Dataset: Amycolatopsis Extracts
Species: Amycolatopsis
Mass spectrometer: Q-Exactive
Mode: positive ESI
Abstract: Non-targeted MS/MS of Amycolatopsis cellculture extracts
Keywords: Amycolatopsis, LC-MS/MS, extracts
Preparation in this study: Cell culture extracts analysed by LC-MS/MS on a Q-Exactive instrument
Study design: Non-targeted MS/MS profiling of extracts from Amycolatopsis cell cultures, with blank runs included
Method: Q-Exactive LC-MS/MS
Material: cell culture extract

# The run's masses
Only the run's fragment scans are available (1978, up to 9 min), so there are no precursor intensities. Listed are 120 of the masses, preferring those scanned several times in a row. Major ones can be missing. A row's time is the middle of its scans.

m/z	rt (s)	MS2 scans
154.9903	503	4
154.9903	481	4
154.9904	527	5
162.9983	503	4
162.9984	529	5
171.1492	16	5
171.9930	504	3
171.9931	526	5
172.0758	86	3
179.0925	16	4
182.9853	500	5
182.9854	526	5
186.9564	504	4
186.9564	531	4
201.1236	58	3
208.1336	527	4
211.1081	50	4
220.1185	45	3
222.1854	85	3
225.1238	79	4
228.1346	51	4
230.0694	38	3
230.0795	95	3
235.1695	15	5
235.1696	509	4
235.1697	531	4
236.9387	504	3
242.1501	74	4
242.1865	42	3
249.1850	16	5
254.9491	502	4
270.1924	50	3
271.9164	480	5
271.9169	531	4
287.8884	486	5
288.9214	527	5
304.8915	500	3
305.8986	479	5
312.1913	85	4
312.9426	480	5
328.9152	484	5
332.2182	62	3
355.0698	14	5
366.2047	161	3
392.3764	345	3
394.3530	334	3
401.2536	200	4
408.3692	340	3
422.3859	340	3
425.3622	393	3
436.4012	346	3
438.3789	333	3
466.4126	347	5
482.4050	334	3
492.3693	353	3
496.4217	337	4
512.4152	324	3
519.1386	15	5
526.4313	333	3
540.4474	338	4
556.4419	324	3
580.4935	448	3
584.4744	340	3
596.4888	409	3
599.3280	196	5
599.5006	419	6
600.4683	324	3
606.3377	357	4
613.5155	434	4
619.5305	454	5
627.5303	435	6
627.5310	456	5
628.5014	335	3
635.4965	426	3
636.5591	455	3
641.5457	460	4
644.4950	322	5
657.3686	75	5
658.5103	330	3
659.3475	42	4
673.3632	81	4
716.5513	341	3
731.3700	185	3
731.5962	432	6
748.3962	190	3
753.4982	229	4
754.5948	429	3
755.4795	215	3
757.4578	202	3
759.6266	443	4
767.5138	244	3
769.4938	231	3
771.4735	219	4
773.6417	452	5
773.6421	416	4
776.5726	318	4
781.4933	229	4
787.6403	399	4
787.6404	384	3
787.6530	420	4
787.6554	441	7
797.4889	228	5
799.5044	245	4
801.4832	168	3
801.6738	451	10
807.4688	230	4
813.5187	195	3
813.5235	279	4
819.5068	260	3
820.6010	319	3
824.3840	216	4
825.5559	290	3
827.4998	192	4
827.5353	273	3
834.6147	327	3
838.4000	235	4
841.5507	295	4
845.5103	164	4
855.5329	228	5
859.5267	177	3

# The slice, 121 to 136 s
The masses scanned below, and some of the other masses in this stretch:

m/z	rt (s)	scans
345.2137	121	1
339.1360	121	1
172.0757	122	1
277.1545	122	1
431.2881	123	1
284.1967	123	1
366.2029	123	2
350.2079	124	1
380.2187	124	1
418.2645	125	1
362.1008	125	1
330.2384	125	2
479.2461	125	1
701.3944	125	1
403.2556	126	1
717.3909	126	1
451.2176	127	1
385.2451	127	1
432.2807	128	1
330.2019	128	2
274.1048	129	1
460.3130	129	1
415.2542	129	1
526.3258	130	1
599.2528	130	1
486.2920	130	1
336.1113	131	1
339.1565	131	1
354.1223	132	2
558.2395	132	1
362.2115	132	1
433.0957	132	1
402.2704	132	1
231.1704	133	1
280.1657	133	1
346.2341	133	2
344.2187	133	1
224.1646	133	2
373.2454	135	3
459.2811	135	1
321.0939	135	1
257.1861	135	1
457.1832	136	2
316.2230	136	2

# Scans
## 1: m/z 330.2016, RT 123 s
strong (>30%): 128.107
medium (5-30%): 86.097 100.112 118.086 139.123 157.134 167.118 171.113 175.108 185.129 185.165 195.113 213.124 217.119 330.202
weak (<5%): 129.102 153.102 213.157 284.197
Ion C15H28N3O5+, likely [M+H]+ of C15H27N3O5; structure open. Likely class: Carboxylic acids and derivatives.

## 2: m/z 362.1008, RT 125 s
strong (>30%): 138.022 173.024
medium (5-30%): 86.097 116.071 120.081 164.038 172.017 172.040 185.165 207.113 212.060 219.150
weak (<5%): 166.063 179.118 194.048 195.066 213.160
By mass alone: 120.081 C8H10N+, 116.071 C5H10NO2+, 86.097 C5H12N+. No confident formula. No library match.

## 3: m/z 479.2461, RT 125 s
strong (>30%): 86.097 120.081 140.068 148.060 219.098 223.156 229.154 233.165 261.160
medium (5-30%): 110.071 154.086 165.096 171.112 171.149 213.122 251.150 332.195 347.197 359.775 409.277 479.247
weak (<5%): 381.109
By mass alone: 120.081 C8H10N+, 86.097 C5H12N+. Possible markers: 120.081 (phenylalanine immonium), 86.097 (leucine or isoleucine immonium). No confident formula. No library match.

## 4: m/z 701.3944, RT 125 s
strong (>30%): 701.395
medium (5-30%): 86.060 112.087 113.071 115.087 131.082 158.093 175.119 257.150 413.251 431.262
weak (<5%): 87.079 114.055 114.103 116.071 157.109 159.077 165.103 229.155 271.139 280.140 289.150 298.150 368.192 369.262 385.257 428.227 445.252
By mass alone: 131.082 C5H11N2O2+, 115.087 C5H11N2O+, 114.055 C5H8NO2+, 113.071 C5H9N2O+, 86.060 C4H8NO+. No confident formula. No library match.

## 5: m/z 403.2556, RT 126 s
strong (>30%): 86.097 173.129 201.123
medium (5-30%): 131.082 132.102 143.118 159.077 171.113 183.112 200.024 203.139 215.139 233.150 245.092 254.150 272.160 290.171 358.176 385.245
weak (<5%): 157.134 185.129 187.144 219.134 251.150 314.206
Best ion formula, uncertain: C18H35N4O6+.

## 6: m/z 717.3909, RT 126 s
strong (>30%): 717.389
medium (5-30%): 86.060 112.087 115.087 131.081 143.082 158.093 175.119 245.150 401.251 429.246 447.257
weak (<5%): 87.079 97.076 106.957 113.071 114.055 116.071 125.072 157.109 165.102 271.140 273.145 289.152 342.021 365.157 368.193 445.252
By mass alone: 143.082 C6H11N2O2+, 131.081 C5H11N2O2+, 115.087 C5H11N2O+, 114.055 C5H8NO2+, 86.060 C4H8NO+. Candidate ion formulas, none certain: C33H57N4O13+ 0.08. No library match.

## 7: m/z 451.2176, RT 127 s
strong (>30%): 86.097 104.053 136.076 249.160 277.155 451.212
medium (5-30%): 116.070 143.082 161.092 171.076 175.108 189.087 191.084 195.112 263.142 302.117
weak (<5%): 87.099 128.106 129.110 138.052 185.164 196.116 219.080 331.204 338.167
By mass alone: 171.076 C7H11N2O3+, 161.092 C6H13N2O3+, 143.082 C6H11N2O2+, 116.070 C5H10NO2+, 86.097 C5H12N+. Possible markers: 86.097 (leucine or isoleucine immonium). No confident formula. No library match.

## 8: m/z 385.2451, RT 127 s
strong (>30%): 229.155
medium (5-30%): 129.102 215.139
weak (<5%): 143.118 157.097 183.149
Ion C18H33N4O5+, likely [M+H]+ of C18H32N4O5; structure open. Likely class: Polypeptides.
Possible structures for C18H32N4O5 [M+H]+ (probability): CC(C)CC(NC(=O)C1CCCN1C(=O)CNC(=O)C(N)C(C)C)C(=O)O (in silico), p=0.06 | CCC(C)C(NC(=O)C1CCCN1C(=O)CNC(=O)C(N)C(C)C)C(=O)O (in silico), p=0.05 | not listed, p=0.89

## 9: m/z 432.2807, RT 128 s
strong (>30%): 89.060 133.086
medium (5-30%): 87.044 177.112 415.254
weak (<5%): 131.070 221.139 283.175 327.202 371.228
Losses from the precursor: NH3 to 415.254. Fragment formulas: 133.086 C6H13O3+, 89.060 C4H9O2+. [M+NH4]+ of C18H38O10, probably Nonaethylene glycol, OCCOCCOCCOCCOCCOCCOCCOCCOCCO. Likely class: Organooxygen compounds.
Possible structures for C18H38O10 [M+NH4]+ (probability): Nonaethylene glycol, OCCOCCOCCOCCOCCOCCOCCOCCOCCO, p=0.88 | not listed, p=0.12

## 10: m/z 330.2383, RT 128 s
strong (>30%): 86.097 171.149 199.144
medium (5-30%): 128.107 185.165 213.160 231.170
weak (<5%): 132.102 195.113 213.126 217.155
Ion C16H32N3O4+, likely [M+H]+ of C16H31N3O4; structure open.
Possible structures for C16H31N3O4 [M+H]+ (probability): Val-Val-Ile, CCC(C)C(NC(=O)C(NC(=O)C(N)C(C)C)C(C)C)C(=O)O, p=0.23 | Val-Val-Leu, CC(C)CC(NC(=O)C(NC(=O)C(N)C(C)C)C(C)C)C(=O)O, p=0.16 | not listed, p=0.61

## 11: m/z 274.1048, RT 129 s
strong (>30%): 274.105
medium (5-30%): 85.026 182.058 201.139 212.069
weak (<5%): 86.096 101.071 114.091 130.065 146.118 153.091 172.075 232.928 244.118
Ion C13H17NNaO4+, likely [M+Na]+ of C13H17NO4; structure open.

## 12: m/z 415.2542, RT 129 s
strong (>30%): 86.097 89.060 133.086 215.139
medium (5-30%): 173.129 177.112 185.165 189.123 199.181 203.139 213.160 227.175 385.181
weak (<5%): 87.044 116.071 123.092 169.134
Elutes with scan 9, and the two masses fit one molecule, C18H38O10, as [M+NH4]+ there and [M+H]+ here. From this scan alone: Assigned product ions: 215.139 C10H19N2O3+, 89.060 C4H9O2+. Best ion formula, uncertain: C19H35N4O6+.

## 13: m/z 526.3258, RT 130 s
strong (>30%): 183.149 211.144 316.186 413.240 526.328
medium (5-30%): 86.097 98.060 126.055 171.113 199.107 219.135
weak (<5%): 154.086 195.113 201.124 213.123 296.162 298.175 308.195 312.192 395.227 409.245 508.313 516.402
Assigned ions: 413.240 C19H33N4O6+, 316.186 C14H26N3O5+, 211.144 C11H19N2O2+, 199.107 C9H15N2O3+, 183.149 C10H19N2O+, 86.097 C5H12N+. Ion C25H44N5O7+, likely [M+H]+ of C25H43N5O7; structure open. Likely class: Polypeptides.
Possible structures for C25H43N5O7 [M+H]+ (probability): CC(C)CC(N)C(=O)N1CCCC1C(=O)N1CCCC1C(=O)NC(C(=O)NC(C(=O)O)C(C)C)C(C)O (in silico), p=0.06 | CCC(C)C(N)C(=O)N1CCCC1C(=O)N1CCCC1C(=O)NC(C(=O)NC(C(=O)O)C(C)C)C(C)O (in silico), p=0.05 | not listed, p=0.89

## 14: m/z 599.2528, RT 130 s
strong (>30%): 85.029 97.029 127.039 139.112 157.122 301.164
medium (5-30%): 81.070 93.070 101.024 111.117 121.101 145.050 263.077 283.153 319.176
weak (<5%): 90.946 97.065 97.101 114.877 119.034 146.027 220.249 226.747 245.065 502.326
By mass alone: 127.039 C6H7O3+, 121.101 C9H13+, 101.024 C4H5O3+, 93.070 C7H9+, 85.029 C4H5O2+. Candidate ion formulas, none certain: C29H43O11S+ 0.08. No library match.

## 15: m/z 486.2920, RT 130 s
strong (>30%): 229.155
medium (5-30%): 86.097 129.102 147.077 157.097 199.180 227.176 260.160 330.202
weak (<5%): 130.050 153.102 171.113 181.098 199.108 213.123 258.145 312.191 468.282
Assigned ions: 229.155 C11H21N2O3+, 129.102 C6H13N2O+. Ion C22H40N5O7+, likely [M+H]+ of C22H39N5O7; structure open.

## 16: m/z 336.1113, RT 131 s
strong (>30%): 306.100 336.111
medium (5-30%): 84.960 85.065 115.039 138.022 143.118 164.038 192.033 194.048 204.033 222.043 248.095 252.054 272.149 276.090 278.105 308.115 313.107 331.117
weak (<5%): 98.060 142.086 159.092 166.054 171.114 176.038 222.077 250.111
Losses from the precursor: CH2O to 306.100, C2H4O2 to 276.090. Candidate ion formulas, none certain: C13H22NO7S+ 0.76; C16H19ClN3O3+ 0.13. Assuming C13H22NO7S+: fragments: 306.100 C12H20NO6S+, 222.043 C7H12NO5S+, 192.033 C6H10NO4S+. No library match.

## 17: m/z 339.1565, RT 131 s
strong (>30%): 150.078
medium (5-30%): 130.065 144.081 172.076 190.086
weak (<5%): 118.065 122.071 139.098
Best ion formula, uncertain: C17H19N6O2+.

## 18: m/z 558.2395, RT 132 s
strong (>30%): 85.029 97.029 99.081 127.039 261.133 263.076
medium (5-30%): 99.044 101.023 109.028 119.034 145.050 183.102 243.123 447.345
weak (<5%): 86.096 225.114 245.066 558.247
By mass alone: 101.023 C4H5O3+, 97.029 C5H5O2+, 85.029 C4H5O2+. No confident formula. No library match.

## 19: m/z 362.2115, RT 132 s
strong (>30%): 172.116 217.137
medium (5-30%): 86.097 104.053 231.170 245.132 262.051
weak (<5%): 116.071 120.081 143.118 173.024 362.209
Ion C16H32N3O4S+, likely [M+H]+ of C16H31N3O4S; structure open. Likely class: Carboxylic acids and derivatives.

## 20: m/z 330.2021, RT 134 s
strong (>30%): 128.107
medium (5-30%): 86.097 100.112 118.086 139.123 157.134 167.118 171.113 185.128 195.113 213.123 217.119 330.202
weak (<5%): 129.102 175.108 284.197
Fragment formulas: 217.119 C9H17N2O4+, 213.123 C10H17N2O3+, 195.113 C10H15N2O2+, 185.128 C9H17N2O2+, 128.107 C7H14NO+, 86.097 C5H12N+. Ion C15H28N3O5+, likely [M+H]+ of C15H27N3O5; structure open. Likely class: Carboxylic acids and derivatives.

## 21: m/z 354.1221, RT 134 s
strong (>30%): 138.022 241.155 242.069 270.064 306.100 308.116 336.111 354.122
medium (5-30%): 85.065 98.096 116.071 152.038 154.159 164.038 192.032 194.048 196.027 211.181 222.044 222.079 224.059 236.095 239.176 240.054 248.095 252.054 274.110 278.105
Losses from the precursor: H2O to 336.111, CH2O2 to 308.116, C5H8O4 to 222.079. Candidate ion formulas, none certain: C13H24NO8S+ 0.65; C16H21ClN3O4+ 0.19; C15H21N3O5P+ 0.10. If right, neutral C13H23NO8S, [M+H]+. Assuming C13H24NO8S+: assigned ions: 336.111 C13H22NO7S+, 270.064 C8H16NO7S+, 242.069 C7H16NO6S+, 138.022 C3H8NO3S+. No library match.

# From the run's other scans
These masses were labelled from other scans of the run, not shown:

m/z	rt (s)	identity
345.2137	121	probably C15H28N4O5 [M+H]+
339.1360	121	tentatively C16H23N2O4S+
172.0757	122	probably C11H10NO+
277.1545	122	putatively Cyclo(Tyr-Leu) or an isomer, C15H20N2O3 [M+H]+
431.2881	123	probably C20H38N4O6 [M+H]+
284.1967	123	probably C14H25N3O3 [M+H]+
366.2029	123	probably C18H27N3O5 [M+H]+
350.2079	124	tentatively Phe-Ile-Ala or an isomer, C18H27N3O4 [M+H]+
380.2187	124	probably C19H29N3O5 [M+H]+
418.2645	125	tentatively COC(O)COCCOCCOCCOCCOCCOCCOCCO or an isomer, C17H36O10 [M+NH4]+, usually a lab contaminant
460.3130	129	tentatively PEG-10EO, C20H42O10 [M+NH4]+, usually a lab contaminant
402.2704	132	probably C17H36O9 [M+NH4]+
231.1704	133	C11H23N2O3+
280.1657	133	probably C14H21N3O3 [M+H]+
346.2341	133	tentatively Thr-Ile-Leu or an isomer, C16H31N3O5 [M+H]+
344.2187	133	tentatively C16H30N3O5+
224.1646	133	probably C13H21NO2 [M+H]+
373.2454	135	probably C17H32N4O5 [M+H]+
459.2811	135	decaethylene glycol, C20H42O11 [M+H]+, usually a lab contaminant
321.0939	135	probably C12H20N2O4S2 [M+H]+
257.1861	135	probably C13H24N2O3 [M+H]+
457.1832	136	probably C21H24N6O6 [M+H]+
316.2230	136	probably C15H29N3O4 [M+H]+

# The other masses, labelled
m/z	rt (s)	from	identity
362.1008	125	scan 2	not assigned
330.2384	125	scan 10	probably C16H31N3O4 [M+H]+
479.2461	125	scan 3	not assigned
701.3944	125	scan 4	not assigned
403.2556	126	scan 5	tentatively C18H35N4O6+
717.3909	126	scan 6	not assigned
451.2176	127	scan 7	not assigned
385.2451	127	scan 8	probably C18H32N4O5 [M+H]+
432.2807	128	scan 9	likely Nonaethylene glycol, C18H38O10 [M+NH4]+, usually a lab contaminant
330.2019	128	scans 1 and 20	probably C15H27N3O5 [M+H]+
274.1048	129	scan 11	probably C13H17NO4 [M+Na]+
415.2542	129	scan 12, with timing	tentatively C19H35N4O6+, though it may just be [M+H]+ of the molecule that gives 432.2807 (likely Nonaethylene glycol), usually a lab contaminant
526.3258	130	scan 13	probably C25H43N5O7 [M+H]+
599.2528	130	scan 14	not assigned
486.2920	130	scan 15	probably C22H39N5O7 [M+H]+
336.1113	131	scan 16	not assigned
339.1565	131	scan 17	tentatively C17H19N6O2+
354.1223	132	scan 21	not assigned
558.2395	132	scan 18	not assigned
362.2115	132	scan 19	probably C16H31N3O4S [M+H]+
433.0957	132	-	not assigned